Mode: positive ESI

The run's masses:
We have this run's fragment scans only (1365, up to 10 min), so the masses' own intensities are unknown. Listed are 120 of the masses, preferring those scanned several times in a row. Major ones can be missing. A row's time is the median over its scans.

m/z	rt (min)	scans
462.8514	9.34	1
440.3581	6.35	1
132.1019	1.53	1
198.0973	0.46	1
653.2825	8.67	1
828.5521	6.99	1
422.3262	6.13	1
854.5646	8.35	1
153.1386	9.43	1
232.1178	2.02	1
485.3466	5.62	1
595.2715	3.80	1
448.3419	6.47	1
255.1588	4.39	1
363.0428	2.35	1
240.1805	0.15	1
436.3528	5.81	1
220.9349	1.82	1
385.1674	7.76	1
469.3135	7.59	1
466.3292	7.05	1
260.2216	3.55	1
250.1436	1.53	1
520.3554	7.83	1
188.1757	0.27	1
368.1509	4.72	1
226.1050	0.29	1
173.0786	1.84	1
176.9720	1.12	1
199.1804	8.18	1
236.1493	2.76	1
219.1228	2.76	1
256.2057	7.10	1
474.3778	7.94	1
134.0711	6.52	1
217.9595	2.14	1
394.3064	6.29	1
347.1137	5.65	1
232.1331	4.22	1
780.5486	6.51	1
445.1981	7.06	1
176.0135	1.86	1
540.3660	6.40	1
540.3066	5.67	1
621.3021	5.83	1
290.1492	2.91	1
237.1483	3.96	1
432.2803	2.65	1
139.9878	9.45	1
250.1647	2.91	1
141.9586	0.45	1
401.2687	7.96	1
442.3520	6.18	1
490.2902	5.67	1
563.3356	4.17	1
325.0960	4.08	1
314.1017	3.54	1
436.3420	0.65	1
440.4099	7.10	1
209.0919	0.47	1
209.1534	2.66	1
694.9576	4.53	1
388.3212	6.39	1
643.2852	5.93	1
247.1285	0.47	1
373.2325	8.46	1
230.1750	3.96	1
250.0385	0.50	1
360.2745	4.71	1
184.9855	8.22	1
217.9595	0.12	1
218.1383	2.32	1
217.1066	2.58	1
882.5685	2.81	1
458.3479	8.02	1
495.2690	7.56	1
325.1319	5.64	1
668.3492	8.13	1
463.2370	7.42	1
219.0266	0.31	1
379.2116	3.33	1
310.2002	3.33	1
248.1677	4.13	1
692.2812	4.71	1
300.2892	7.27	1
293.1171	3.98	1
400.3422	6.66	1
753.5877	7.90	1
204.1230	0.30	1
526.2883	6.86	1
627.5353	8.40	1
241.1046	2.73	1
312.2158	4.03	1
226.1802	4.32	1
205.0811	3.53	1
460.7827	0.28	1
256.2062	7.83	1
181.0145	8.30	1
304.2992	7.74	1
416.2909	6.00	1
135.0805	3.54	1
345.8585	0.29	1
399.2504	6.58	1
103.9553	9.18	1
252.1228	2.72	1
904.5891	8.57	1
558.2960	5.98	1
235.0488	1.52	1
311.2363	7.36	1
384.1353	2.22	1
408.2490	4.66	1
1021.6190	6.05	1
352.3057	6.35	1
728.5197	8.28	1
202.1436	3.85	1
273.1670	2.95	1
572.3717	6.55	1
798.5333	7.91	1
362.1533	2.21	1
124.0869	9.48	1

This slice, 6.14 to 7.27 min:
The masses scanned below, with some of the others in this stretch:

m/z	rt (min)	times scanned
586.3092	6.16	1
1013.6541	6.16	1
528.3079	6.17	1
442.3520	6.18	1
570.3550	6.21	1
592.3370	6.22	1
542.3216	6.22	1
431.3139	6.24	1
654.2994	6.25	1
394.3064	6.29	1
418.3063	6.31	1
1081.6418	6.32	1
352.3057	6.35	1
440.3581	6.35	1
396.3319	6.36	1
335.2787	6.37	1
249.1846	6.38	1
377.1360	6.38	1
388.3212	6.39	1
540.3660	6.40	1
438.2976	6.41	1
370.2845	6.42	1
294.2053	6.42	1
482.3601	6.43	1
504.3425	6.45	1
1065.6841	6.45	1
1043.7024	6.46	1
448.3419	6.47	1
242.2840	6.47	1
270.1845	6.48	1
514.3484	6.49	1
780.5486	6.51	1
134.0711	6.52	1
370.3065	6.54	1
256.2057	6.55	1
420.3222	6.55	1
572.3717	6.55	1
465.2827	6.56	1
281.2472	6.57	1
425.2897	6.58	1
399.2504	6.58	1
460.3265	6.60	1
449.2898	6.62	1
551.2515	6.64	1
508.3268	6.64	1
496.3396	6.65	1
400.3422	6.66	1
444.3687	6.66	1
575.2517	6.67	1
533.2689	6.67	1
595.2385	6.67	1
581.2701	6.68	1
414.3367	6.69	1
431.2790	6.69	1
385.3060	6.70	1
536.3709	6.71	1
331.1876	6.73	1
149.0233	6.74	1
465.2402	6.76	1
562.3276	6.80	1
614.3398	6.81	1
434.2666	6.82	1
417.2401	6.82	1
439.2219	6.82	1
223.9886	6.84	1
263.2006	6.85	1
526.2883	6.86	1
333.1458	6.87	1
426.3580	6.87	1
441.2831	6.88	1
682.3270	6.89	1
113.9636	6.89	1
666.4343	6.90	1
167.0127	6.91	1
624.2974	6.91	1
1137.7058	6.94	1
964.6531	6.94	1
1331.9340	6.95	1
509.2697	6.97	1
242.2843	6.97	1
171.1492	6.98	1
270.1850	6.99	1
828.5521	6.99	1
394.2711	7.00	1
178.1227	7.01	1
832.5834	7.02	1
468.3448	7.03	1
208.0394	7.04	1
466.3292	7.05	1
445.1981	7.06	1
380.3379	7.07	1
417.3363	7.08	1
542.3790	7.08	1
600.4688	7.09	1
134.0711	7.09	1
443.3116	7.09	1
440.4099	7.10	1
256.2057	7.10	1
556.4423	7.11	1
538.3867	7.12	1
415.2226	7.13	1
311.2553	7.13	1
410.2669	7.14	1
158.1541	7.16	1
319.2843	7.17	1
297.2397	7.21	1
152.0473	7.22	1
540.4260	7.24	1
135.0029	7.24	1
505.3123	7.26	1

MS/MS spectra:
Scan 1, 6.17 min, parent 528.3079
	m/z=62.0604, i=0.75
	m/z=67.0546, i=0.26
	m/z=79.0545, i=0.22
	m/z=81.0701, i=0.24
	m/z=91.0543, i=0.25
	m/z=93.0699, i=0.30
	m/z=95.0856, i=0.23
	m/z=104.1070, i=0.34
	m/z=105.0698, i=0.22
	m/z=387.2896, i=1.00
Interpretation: The ion is C27H47NO7P+. Confidence 1.00.
Fragment ions: 387.2896: C25H39O3+ | 105.0698: C8H9+ | 104.1070: C5H14NO+ | 95.0856: C7H11+ | 93.0699: C7H9+ | 91.0543: C7H7+ | 81.0701: C6H9+ | 79.0545: C6H7+ | 67.0546: C5H7+ | 62.0604: C2H8NO+

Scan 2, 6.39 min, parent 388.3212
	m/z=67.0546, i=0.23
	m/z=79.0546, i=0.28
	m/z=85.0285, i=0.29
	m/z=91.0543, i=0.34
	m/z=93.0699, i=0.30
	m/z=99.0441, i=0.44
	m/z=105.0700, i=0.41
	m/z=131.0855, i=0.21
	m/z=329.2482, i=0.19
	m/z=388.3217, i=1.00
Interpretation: The ion is C25H42NO2+. Confidence 0.99.
Fragment ions: 388.3217: C25H42NO2+ (precursor) | 329.2482: C22H33O2+ | 131.0855: C10H11+ | 105.0700: C8H9+ | 99.0441: C5H7O2+ | 93.0699: C7H9+ | 91.0543: C7H7+ | 85.0285: C4H5O2+ | 79.0546: C6H7+ | 67.0546: C5H7+

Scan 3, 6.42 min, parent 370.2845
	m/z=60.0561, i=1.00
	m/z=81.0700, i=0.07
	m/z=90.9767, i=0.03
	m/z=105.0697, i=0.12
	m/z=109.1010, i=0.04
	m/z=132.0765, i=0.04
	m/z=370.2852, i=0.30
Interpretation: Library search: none. Ranked ion formulas (unconfirmed): C23H36N3O+, score 0.50. The first would be C23H35N3O as [M+H]+. Under C23H36N3O+: peaks explained: 109.1010 C8H13+, 105.0697 C8H9+, 81.0700 C6H9+.

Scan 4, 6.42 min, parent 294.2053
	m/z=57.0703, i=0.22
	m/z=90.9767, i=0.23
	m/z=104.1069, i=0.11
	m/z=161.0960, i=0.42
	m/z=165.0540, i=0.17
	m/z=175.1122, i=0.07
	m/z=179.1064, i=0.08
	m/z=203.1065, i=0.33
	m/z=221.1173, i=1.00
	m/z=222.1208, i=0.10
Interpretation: The ion is C17H28NO3+. Confidence 1.00.
Fragment ions: 221.1173: C13H17O3+ | 179.1064: C11H15O2+ | 175.1122: C12H15O+ | 165.0540: C9H9O3+ | 161.0960: C11H13O+ | 104.1069: C5H14NO+ | 57.0703: C4H9+

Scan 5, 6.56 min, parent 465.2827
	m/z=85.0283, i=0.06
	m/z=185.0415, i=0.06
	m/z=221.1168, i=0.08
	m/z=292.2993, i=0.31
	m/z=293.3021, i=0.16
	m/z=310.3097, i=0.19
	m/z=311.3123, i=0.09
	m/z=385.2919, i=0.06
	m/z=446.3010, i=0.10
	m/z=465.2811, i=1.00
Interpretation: The ion is C24H42NaO7+. This ion alone may not settle the call.

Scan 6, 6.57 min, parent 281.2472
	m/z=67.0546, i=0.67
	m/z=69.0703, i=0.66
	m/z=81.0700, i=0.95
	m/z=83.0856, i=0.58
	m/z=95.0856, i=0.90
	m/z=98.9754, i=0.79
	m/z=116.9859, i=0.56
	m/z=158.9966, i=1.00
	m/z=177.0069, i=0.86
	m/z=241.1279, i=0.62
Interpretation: The ion is C18H33O2+. Confidence 1.00.
Fragment ions: 95.0856: C7H11+ | 83.0856: C6H11+ | 81.0700: C6H9+ | 69.0703: C5H9+ | 67.0546: C5H7+

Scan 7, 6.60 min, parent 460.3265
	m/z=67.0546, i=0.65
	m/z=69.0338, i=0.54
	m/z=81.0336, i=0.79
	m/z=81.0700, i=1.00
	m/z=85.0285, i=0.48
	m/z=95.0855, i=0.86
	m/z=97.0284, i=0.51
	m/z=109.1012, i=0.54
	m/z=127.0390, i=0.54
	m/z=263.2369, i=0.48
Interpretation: Tentatively the lipid FA 18:2 ester of glucose (C24H42O7, [M+NH4]+). Confidence 0.51.
Fragment ions: 263.2369: C18H31O+ | 127.0390: C6H7O3+ | 109.1012: C8H13+ | 97.0284: C5H5O2+ | 95.0855: C7H11+ | 85.0285: C4H5O2+ | 81.0700: C6H9+ | 81.0336: C5H5O+ | 69.0338: C4H5O+ | 67.0546: C5H7+

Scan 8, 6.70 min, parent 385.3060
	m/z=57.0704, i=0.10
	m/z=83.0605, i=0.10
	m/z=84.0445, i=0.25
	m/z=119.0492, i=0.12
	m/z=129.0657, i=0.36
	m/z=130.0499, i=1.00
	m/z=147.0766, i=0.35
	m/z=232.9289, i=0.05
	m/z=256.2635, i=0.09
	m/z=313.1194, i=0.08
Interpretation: C21H40N2O4, seen as [M+H]+. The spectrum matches Gln-C16:0, CCCCCCCCCCCCCCCC(=O)NC(CCC(N)=O)C(=O)O (MSI level 2). Chain isomers are possible.
Fragment ions: 256.2635: C16H34NO+ | 147.0766: C5H11N2O3+ | 130.0499: C5H8NO3+ | 129.0657: C5H9N2O2+ | 84.0445: C4H6NO+ | 83.0605: C4H7N2+

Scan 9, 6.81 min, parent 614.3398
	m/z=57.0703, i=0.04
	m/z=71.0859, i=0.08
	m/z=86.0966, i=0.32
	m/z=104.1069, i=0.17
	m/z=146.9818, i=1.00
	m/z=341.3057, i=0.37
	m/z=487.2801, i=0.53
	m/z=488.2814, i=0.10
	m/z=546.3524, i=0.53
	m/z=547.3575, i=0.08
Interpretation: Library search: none. No formula scored well. Fragments with one fitting formula: 104.1069 C5H14NO+, 86.0966 C5H12N+, 71.0859 C5H11+.

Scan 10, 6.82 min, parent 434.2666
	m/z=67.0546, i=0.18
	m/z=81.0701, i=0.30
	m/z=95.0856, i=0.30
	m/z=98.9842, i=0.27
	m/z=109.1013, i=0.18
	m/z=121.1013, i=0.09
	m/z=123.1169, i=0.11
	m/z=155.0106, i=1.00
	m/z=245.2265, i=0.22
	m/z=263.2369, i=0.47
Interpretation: Best ion formula, uncertain: C21H41NO6P+. Confidence 0.53.
Fragment ions: 263.2369: C18H31O+ | 245.2265: C18H29+ | 155.0106: C3H8O5P+ | 123.1169: C9H15+ | 121.1013: C9H13+ | 109.1013: C8H13+ | 98.9842: H4O4P+ | 95.0856: C7H11+ | 81.0701: C6H9+ | 67.0546: C5H7+
Ranked candidates for C21H37O6P [M+NH4]+: CPA(18:2(9Z,12Z)/0:0), CCCCCC=CCC=CCCCCCCCC(=O)OCC1COP(=O)(O)O1 (0.44) | none of these (0.56)

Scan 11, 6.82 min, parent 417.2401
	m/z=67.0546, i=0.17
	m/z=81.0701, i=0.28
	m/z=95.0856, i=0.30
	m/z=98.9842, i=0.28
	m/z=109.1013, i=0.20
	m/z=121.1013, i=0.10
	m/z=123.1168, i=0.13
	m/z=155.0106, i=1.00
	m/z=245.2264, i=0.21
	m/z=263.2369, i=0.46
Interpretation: Best ion formula, uncertain: C21H38O6P+. Confidence 0.64.
Fragment ions: 263.2369: C18H31O+ | 245.2264: C18H29+ | 155.0106: C3H8O5P+ | 123.1168: C9H15+ | 121.1013: C9H13+ | 109.1013: C8H13+ | 98.9842: H4O4P+ | 95.0856: C7H11+ | 81.0701: C6H9+ | 67.0546: C5H7+
Ranked candidates for C21H37O6P [M+H]+: CPA(18:2(9Z,12Z)/0:0), CCCCCC=CCC=CCCCCCCCC(=O)OCC1COP(=O)(O)O1 (0.43) | none of these (0.57)

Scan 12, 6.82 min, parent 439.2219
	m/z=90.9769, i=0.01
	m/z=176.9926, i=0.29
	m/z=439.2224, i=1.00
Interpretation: Best ion formula, uncertain: C21H37NaO6P+. A better scan would help confirm this. Confidence 0.72.
Fragment ions: 439.2224: C21H37NaO6P+ (precursor) | 176.9926: C3H7NaO5P+
Ranked candidates for C21H37O6P [M+Na]+: CPA(18:2(9Z,12Z)/0:0), CCCCCC=CCC=CCCCCCCCC(=O)OCC1COP(=O)(O)O1 (0.21) | CC=CCC=CCC=CCCCCCCCCC1OCC(COP(=O)(O)O)O1 (0.04) | none of these (0.75)

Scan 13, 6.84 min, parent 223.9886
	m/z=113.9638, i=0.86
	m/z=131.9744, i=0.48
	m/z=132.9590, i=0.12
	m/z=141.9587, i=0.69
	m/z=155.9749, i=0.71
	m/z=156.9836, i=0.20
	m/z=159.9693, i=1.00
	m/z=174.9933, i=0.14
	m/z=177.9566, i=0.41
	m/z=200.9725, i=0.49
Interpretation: Likely inorganic or metal-containing ion. Confidence 0.80.

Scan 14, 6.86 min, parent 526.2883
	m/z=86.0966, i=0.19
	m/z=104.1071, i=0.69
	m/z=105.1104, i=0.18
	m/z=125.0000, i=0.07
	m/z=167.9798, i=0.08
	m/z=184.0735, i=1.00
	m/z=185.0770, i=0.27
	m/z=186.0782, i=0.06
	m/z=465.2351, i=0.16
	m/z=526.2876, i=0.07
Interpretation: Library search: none. Ranked ion formulas (unconfirmed): C27H41N3NaO6+, score 0.09. Fragments with one fitting formula: 104.1071 C5H14NO+, 86.0966 C5H12N+.

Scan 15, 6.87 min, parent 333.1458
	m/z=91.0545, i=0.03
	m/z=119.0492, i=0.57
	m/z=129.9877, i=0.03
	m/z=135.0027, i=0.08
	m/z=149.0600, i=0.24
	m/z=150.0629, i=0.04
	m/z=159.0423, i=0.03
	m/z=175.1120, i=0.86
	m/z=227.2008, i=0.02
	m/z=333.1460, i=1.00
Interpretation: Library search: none. Ranked ion formulas (unconfirmed): C15H26O6P+, score 0.42.

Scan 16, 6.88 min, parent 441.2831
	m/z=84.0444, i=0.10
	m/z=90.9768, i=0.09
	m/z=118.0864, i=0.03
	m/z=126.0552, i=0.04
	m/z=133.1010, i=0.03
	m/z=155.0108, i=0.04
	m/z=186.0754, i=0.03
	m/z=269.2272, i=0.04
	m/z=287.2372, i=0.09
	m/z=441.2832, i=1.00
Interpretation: Best ion formula, uncertain: C22H42NaO7+. This ion alone may not settle the call.

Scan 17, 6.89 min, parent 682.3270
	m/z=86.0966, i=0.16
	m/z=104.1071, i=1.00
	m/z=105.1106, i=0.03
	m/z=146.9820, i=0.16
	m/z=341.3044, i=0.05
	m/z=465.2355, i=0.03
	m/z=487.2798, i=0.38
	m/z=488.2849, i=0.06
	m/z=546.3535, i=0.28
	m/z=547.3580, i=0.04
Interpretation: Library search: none. No formula scored well. Fragments with one fitting formula: 104.1071 C5H14NO+, 86.0966 C5H12N+.

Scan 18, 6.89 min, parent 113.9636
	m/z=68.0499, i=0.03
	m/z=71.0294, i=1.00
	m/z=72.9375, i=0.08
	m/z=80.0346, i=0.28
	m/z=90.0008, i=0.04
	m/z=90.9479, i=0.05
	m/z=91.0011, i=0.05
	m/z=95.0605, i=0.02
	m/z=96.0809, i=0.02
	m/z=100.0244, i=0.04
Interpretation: Probably not a sample metabolite as such: iron adduct ion, FeC2H4NO+. A better scan would help confirm this. Confidence 0.95.

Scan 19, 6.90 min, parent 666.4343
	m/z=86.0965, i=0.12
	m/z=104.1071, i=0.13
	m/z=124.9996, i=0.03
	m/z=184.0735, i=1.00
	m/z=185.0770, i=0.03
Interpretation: Tentatively the lipid PC 25:1;O2 (C33H64NO10P, [M+H]+). Confidence 0.69.
Fragment ions: 184.0735: C5H15NO4P+ | 104.1071: C5H14NO+ | 86.0965: C5H12N+

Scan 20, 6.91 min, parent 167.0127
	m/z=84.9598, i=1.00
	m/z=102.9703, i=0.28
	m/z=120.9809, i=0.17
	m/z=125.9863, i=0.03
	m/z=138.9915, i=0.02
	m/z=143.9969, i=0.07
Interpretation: Likely inorganic or metal-containing ion. Confidence 0.80.

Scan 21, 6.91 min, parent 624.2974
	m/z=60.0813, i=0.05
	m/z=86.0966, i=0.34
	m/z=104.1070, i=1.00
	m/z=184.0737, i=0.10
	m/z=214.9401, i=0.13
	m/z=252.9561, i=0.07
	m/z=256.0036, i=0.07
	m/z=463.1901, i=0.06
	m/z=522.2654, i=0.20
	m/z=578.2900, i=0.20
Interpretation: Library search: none. No formula scored well. Fragments with one fitting formula: 104.1070 C5H14NO+, 86.0966 C5H12N+.

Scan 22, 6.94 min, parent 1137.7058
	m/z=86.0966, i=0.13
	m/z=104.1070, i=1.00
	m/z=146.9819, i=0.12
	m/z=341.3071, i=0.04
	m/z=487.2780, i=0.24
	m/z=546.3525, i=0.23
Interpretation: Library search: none. No formula scored well. Fragments with one fitting formula: 104.1070 C5H14NO+, 86.0966 C5H12N+.

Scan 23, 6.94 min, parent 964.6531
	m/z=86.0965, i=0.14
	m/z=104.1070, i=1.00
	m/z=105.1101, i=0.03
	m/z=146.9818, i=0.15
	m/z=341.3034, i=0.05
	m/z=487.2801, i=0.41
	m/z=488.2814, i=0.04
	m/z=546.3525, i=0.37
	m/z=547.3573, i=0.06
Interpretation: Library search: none. No formula scored well. Fragments with one fitting formula: 104.1070 C5H14NO+, 86.0965 C5H12N+.

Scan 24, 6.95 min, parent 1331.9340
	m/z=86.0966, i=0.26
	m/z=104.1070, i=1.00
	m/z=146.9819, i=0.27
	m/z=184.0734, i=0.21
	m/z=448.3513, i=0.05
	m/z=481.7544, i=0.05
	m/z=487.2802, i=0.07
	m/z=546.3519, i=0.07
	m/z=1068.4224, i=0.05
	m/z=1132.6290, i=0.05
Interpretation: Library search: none. No formula scored well. Fragments with one fitting formula: 104.1070 C5H14NO+, 86.0966 C5H12N+.

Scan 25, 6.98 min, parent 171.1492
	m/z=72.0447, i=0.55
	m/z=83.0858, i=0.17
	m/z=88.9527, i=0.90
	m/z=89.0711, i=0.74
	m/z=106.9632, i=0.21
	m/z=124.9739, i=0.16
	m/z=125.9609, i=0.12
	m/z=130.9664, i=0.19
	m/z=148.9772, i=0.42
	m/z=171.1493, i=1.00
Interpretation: Likely formula C9H18N2O ([M+H]+, ion C9H19N2O+).

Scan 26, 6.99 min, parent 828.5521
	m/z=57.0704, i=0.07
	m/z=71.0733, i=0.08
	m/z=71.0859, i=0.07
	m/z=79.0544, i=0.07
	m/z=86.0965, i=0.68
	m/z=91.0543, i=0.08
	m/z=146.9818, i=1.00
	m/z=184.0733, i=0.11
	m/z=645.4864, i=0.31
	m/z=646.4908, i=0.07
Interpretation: Likely formula C46H80NO8P ([M+Na]+, ion C46H80NNaO8P+). Confidence 0.82. Class: Glycerophospholipids.
Fragment ions: 146.9818: C2H5NaO4P+ | 91.0543: C7H7+ | 86.0965: C5H12N+ | 79.0544: C6H7+ | 71.0859: C5H11+ | 57.0704: C4H9+

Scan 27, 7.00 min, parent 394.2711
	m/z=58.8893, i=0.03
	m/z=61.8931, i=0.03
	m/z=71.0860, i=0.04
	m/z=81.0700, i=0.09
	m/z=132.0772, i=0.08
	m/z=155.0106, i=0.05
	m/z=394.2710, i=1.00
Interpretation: Best ion formula, uncertain: C19H41NO5P+. A better scan would help confirm this. Confidence 0.75.
Fragment ions: 394.2710: C19H41NO5P+ (precursor) | 155.0106: C3H8O5P+ | 81.0700: C6H9+ | 71.0860: C5H11+

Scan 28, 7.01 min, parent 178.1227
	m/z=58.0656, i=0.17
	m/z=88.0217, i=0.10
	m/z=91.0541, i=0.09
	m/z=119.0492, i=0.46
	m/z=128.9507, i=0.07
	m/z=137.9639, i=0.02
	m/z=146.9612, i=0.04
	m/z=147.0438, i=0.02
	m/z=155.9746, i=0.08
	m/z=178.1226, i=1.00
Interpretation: Likely formula C11H16NO ([M]+, ion C11H16NO+). A better scan would help confirm this. Confidence 0.82.
Fragment ions: 178.1226: C11H16NO+ (precursor) | 119.0492: C8H7O+ | 91.0541: C7H7+ | 58.0656: C3H8N+
Ranked candidates for C11H16NO [M]+: (2-formylphenyl)methyl-trimethylazanium, C[N+](C)(C)Cc1ccccc1C=O (0.31) | trimethyl(phenacyl)azanium, C[N+](C)(C)CC(=O)c1ccccc1 (0.12) | (3-formylphenyl)methyl-trimethylazanium, C[N+](C)(C)Cc1cccc(C=O)c1 (0.11) | (4-formylphenyl)methyl-trimethylazanium, C[N+](C)(C)Cc1ccc(C=O)cc1 (0.09) | none of these (0.37)

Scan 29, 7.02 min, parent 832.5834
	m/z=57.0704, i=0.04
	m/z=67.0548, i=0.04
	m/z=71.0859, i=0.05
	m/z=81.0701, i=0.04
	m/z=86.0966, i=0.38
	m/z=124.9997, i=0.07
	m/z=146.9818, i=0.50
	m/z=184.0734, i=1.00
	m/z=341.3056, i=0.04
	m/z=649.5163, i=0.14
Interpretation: Best ion formula, uncertain: C46H84NNaO8P+. Confidence 0.81. Class: Glycerophospholipids.
Fragment ions: 341.3056: C21H41O3+ | 146.9818: C2H5NaO4P+ | 86.0966: C5H12N+ | 81.0701: C6H9+ | 71.0859: C5H11+ | 57.0704: C4H9+

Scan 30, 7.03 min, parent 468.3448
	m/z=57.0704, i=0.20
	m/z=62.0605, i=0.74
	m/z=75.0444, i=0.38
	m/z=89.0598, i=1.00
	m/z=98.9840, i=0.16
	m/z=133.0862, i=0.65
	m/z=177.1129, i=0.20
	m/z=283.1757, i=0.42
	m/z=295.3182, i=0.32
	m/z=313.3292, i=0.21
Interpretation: Tentatively the lipid LPE O-18:0 (C23H50NO6P, [M+H]+). Confidence 0.58.
Fragment ions: 98.9840: H4O4P+ | 75.0444: C3H7O2+ | 62.0605: C2H8NO+ | 57.0704: C4H9+

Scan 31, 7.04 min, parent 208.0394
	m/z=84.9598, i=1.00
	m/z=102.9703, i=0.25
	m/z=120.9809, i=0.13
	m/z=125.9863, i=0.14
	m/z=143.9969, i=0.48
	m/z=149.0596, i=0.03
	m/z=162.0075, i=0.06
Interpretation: Probably not a sample metabolite as such: calcium adduct ion, CaC7H10N3O2+. Confidence 0.80.

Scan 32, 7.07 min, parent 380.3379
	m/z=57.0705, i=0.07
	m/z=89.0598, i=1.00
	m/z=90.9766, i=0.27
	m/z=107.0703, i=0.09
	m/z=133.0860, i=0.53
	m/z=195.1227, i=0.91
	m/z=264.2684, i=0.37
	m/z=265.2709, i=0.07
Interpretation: The ion is C20H46NO5+. Confidence 0.99. Class: Organooxygen compounds.
Fragment ions: 264.2684: C18H34N+ | 195.1227: C8H19O5+ | 107.0703: C4H11O3+ | 57.0705: C4H9+

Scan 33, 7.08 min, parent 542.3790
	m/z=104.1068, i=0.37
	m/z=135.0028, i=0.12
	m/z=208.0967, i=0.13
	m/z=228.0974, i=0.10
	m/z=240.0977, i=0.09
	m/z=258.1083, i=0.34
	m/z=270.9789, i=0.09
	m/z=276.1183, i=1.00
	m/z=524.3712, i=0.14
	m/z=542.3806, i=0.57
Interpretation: Likely formula C28H51N3O7 ([M+H]+, ion C28H52N3O7+). Confidence 0.76. Class: Carboxylic acids and derivatives. A better scan would help confirm this.
Fragment ions: 542.3806: C28H52N3O7+ (precursor) | 524.3712: C28H50N3O6+ | 276.1183: C10H18N3O6+ | 258.1083: C10H16N3O5+ | 240.0977: C10H14N3O4+ | 228.0974: C9H14N3O4+ | 208.0967: C11H14NO3+ | 135.0028: C2H3N2O5+ | 104.1068: C5H14NO+

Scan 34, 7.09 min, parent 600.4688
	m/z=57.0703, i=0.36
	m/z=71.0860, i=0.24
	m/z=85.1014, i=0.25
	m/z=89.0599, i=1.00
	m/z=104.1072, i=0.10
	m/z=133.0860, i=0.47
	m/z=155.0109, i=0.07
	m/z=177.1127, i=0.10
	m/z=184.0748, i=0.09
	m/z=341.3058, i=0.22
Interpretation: The ion is C30H66NO10+. Confidence 1.00. Class: Organooxygen compounds.
Fragment ions: 184.0748: C12H10NO+ | 177.1127: C8H17O4+ | 133.0860: C6H13O3+ | 89.0599: C4H9O2+ | 85.1014: C6H13+ | 71.0860: C5H11+ | 57.0703: C4H9+

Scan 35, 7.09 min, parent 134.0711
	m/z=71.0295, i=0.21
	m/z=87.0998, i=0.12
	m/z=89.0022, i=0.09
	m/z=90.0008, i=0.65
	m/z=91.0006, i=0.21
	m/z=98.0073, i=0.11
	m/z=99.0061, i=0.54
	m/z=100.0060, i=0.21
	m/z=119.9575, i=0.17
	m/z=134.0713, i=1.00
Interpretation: The ion is C7H8N3+. A better scan would help confirm this. Some main peaks are unassigned, so the spectrum may be mixed.

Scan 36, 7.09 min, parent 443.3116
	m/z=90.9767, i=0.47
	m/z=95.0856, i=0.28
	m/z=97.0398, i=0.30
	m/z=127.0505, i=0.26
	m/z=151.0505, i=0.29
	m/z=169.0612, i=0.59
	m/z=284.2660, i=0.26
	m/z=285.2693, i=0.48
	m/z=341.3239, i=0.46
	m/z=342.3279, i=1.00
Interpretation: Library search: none. No formula scored well. Fragments with one fitting formula: 169.0612 C7H9N2O3+, 127.0505 C5H7N2O2+, 97.0398 C4H5N2O+, 95.0856 C7H11+.

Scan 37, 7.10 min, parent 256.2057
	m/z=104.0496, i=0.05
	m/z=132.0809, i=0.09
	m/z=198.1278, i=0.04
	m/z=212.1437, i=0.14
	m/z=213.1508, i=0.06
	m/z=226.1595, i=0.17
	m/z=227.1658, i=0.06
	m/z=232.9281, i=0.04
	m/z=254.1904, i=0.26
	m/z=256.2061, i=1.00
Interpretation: Best ion formula, uncertain: C18H26N+. Confidence 0.89.
Fragment ions: 256.2061: C18H26N+ (precursor) | 226.1595: C16H20N+ | 213.1508: C15H19N+• | 212.1437: C15H18N+ | 198.1278: C14H16N+ | 132.0809: C9H10N+ | 104.0496: C7H6N+

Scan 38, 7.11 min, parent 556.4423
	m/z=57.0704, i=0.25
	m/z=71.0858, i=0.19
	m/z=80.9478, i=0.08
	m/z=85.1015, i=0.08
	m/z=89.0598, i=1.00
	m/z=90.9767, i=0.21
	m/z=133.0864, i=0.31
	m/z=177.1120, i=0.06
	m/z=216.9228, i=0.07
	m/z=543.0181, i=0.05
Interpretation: [M+NH4]+ of C28H58O9; probably Octaethylene glycol monododecyl ether, CCCCCCCCCCCCOCCOCCOCCOCCOCCOCCOCCOCCO or a near isomer. Confidence 0.72. Class: Organooxygen compounds.
Fragment ions: 177.1120: C8H17O4+ | 133.0864: C6H13O3+ | 89.0598: C4H9O2+ | 85.1015: C6H13+ | 71.0858: C5H11+ | 57.0704: C4H9+

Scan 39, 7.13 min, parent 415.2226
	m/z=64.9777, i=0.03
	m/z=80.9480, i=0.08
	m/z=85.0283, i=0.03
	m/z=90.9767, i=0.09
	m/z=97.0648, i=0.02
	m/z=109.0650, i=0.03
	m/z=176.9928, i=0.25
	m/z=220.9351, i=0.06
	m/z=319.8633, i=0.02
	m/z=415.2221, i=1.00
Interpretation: [M+Na]+ of C19H37O6P; a weak lead is CPA(16:0/0:0), CCCCCCCCCCCCCCCC(=O)OCC1COP(=O)(O)O1 or something close to it. Confidence 0.67.
Fragment ions: 415.2221: C19H37NaO6P+ (precursor) | 176.9928: C3H7NaO5P+ | 109.0650: C7H9O+ | 97.0648: C6H9O+ | 85.0283: C4H5O2+

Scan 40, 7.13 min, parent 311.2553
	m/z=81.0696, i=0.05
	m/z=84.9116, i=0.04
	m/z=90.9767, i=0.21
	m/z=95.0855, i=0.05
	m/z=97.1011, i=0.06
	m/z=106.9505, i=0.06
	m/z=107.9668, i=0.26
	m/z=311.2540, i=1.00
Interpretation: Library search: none. No formula scored well. Fragments with one fitting formula: 97.1011 C7H13+, 95.0855 C7H11+, 81.0696 C6H9+.

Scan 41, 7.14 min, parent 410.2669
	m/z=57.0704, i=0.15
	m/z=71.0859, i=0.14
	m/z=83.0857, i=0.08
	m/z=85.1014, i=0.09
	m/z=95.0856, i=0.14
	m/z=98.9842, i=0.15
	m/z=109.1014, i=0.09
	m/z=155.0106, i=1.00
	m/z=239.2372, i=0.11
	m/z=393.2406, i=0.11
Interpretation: Appears at about the same time as scan 39, and together they fit one molecule, C19H37O6P, as [M+Na]+ there and [M+NH4]+ here. [M+NH4]+ of C19H37O6P; probably CPA(16:0/0:0), CCCCCCCCCCCCCCCC(=O)OCC1COP(=O)(O)O1 or a near isomer. Confidence 0.70.
Fragment ions: 393.2406: C19H38O6P+ | 239.2372: C16H31O+ | 155.0106: C3H8O5P+ | 109.1014: C8H13+ | 98.9842: H4O4P+ | 95.0856: C7H11+ | 85.1014: C6H13+ | 83.0857: C6H11+ | 71.0859: C5H11+ | 57.0704: C4H9+

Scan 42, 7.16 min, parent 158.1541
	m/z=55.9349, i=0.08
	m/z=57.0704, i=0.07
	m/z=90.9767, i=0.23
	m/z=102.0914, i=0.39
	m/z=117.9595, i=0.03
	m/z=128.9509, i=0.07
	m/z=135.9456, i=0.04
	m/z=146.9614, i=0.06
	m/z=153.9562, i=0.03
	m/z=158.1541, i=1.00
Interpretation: Likely formula C9H19NO ([M+H]+, ion C9H20NO+). Confidence 0.88.
Fragment ions: 158.1541: C9H20NO+ (precursor) | 102.0914: C5H12NO+ | 57.0704: C4H9+
Ranked candidates for C9H19NO [M+H]+: 3-methyl-N-(2-methylpropyl)butanamide, CC(C)CNC(=O)CC(C)C (0.06) | N-(2-methylpropyl)pentanamide, CCCCC(=O)NCC(C)C (0.06) | N,N-dibutylformamide, CCCCN(C=O)CCCC (0.05) | none of these (0.83)

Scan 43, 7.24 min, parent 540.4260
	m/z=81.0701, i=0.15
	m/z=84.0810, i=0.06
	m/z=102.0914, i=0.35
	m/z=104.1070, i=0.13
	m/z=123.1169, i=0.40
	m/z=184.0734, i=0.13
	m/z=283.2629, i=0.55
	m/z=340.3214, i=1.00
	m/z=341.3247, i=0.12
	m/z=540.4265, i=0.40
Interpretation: Likely formula C31H57NO6 ([M+H]+, ion C31H58NO6+). Confidence 0.94. Class: Fatty Acyls.
Fragment ions: 540.4265: C31H58NO6+ (precursor) | 340.3214: C21H42NO2+ | 283.2629: C18H35O2+ | 123.1169: C9H15+ | 104.1070: C5H14NO+ | 102.0914: C5H12NO+ | 84.0810: C5H10N+ | 81.0701: C6H9+
Ranked candidates for C31H57NO6 [M+H]+: CCCCCCCCCCCCCCCC(=O)OCCN1C(C)(C)CC(OC(=O)CCC(=O)O)CC1(C)C (in silico) (0.23) | none of these (0.77)

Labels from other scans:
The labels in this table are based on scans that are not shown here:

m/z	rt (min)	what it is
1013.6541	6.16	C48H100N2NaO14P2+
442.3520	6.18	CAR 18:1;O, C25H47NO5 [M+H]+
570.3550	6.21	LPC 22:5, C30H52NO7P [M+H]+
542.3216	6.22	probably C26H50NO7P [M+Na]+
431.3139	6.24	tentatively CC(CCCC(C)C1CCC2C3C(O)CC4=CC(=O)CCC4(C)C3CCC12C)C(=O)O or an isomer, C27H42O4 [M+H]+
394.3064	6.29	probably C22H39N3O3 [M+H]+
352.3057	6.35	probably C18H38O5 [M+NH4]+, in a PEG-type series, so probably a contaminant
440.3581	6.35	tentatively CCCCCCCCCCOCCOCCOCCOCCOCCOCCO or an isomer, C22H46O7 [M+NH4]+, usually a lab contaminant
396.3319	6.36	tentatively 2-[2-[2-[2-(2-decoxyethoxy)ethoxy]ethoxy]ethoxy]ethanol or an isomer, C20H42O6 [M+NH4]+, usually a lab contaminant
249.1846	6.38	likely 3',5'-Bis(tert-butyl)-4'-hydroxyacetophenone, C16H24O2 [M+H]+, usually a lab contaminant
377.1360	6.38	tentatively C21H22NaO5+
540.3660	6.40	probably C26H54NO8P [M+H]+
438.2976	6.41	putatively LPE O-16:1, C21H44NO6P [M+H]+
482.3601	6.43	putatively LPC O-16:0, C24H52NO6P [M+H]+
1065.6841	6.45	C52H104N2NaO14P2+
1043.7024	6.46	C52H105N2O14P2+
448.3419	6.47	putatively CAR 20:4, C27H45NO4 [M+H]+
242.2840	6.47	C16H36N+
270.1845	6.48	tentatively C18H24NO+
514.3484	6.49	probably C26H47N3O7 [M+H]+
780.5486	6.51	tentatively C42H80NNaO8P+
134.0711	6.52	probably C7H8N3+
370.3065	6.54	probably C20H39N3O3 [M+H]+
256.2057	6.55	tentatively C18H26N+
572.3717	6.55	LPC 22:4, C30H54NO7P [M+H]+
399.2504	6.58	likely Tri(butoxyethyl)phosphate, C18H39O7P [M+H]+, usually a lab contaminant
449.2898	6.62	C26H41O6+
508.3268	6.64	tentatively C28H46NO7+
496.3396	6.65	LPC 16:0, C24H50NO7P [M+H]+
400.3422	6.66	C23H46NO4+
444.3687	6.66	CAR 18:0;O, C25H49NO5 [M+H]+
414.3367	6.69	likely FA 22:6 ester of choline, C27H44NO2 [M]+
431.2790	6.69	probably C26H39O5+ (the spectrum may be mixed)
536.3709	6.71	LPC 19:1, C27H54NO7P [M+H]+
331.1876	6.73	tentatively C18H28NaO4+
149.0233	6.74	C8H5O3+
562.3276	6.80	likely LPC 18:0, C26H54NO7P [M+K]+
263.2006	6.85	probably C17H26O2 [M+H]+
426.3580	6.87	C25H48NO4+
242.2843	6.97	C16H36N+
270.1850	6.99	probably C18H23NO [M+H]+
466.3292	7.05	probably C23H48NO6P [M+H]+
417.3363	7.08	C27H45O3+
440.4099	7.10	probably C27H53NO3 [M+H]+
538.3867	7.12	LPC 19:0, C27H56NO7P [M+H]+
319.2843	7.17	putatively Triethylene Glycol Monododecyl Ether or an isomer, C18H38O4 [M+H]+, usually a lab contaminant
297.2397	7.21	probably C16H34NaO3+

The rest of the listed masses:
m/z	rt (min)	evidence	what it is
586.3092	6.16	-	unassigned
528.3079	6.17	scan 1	C27H47NO7P+
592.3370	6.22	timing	probably [M+Na]+ of the molecule that gives 570.3550 (LPC 22:5)
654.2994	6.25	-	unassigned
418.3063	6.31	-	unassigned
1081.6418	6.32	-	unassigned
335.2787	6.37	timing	probably [M+H]+ of the molecule that gives 352.3057 (C18H38O5), in a PEG-type series, so probably a contaminant
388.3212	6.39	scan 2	C25H42NO2+
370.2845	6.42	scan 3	unassigned
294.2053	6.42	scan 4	C17H28NO3+
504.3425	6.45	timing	probably [M+Na]+ of the molecule that gives 482.3601 (putatively LPC O-16:0)
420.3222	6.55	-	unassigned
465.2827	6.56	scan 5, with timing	probably [M+Na]+ of the molecule that gives 460.3265 (tentatively FA 18:2 ester of glucose)
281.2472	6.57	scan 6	C18H33O2+
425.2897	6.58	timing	probably [M+H-H2O]+ of the molecule that gives 460.3265 (tentatively FA 18:2 ester of glucose)
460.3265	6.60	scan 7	tentatively FA 18:2 ester of glucose, C24H42O7 [M+NH4]+
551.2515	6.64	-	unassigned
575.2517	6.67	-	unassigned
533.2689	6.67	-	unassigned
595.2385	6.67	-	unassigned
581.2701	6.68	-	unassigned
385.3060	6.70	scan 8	putatively Gln-C16:0 or an isomer, C21H40N2O4 [M+H]+
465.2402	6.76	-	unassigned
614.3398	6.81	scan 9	unassigned
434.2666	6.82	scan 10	tentatively C21H41NO6P+
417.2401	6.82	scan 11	tentatively C21H38O6P+
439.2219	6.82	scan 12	tentatively C21H37NaO6P+
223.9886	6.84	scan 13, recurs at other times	probably an inorganic or metal-containing ion (perhaps background, or a peak's tail)
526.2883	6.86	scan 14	unassigned
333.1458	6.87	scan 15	unassigned
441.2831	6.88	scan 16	tentatively C22H42NaO7+
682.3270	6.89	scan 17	unassigned
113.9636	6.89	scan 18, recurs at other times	probably an iron adduct ion (perhaps background, or a peak's tail)
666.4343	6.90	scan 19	tentatively PC 25:1;O2, C33H64NO10P [M+H]+
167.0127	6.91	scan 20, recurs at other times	probably an inorganic or metal-containing ion (perhaps background, or a peak's tail)
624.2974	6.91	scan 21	unassigned
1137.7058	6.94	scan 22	unassigned
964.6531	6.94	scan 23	unassigned
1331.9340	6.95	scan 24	unassigned
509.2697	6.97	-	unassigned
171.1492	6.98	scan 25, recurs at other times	probably C9H18N2O [M+H]+ (perhaps background, or a peak's tail)
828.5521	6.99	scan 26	probably C46H80NO8P [M+Na]+
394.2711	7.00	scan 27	tentatively C19H41NO5P+
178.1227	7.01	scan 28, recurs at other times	probably C11H16NO [M]+ (perhaps background, or a peak's tail)
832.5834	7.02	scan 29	tentatively C46H84NNaO8P+
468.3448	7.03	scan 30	tentatively LPE O-18:0, C23H50NO6P [M+H]+
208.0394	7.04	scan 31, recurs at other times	probably a calcium adduct ion (perhaps background, or a peak's tail)
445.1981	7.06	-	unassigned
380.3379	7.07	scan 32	C20H46NO5+
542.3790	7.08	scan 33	probably C28H51N3O7 [M+H]+
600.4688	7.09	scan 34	C30H66NO10+
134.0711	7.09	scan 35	probably C7H8N3+ (the spectrum may be mixed)
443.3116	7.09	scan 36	unassigned
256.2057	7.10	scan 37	tentatively C18H26N+
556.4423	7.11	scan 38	likely Octaethylene glycol monododecyl ether or an isomer, C28H58O9 [M+NH4]+, usually a lab contaminant
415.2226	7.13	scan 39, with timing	probably [M+Na]+ of the molecule that gives 410.2669 (likely CPA(16:0/0:0) or an isomer)
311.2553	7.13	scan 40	unassigned
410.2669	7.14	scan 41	likely CPA(16:0/0:0) or an isomer, C19H37O6P [M+NH4]+
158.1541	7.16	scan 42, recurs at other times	probably C9H19NO [M+H]+ (perhaps background, or a peak's tail)
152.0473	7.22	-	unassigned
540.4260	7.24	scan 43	probably C31H57NO6 [M+H]+
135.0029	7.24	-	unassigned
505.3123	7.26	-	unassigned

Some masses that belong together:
- At 6.21 min, 2 masses probably come from one molecule, LPC 22:5 (C30H52NO7P): 570.3550 [M+H]+ and 592.3370 [M+Na]+.
- At 6.35 min, 2 masses probably come from one molecule, C18H38O5, in a PEG-type series, so probably a contaminant: 352.3057 [M+NH4]+ and 335.2787 [M+H]+.
- At 6.43 min, 2 masses probably come from one molecule, putatively LPC O-16:0 (C24H52NO6P): 482.3601 [M+H]+ and 504.3425 [M+Na]+.
- At 6.60 min, 3 masses probably come from one molecule, tentatively FA 18:2 ester of glucose (C24H42O7): 460.3265 [M+NH4]+, 465.2827 [M+Na]+ and 425.2897 [M+H-H2O]+.
- At 7.14 min, 2 masses probably come from one molecule, likely CPA(16:0/0:0) or an isomer (C19H37O6P): 410.2669 [M+NH4]+ and 415.2226 [M+Na]+.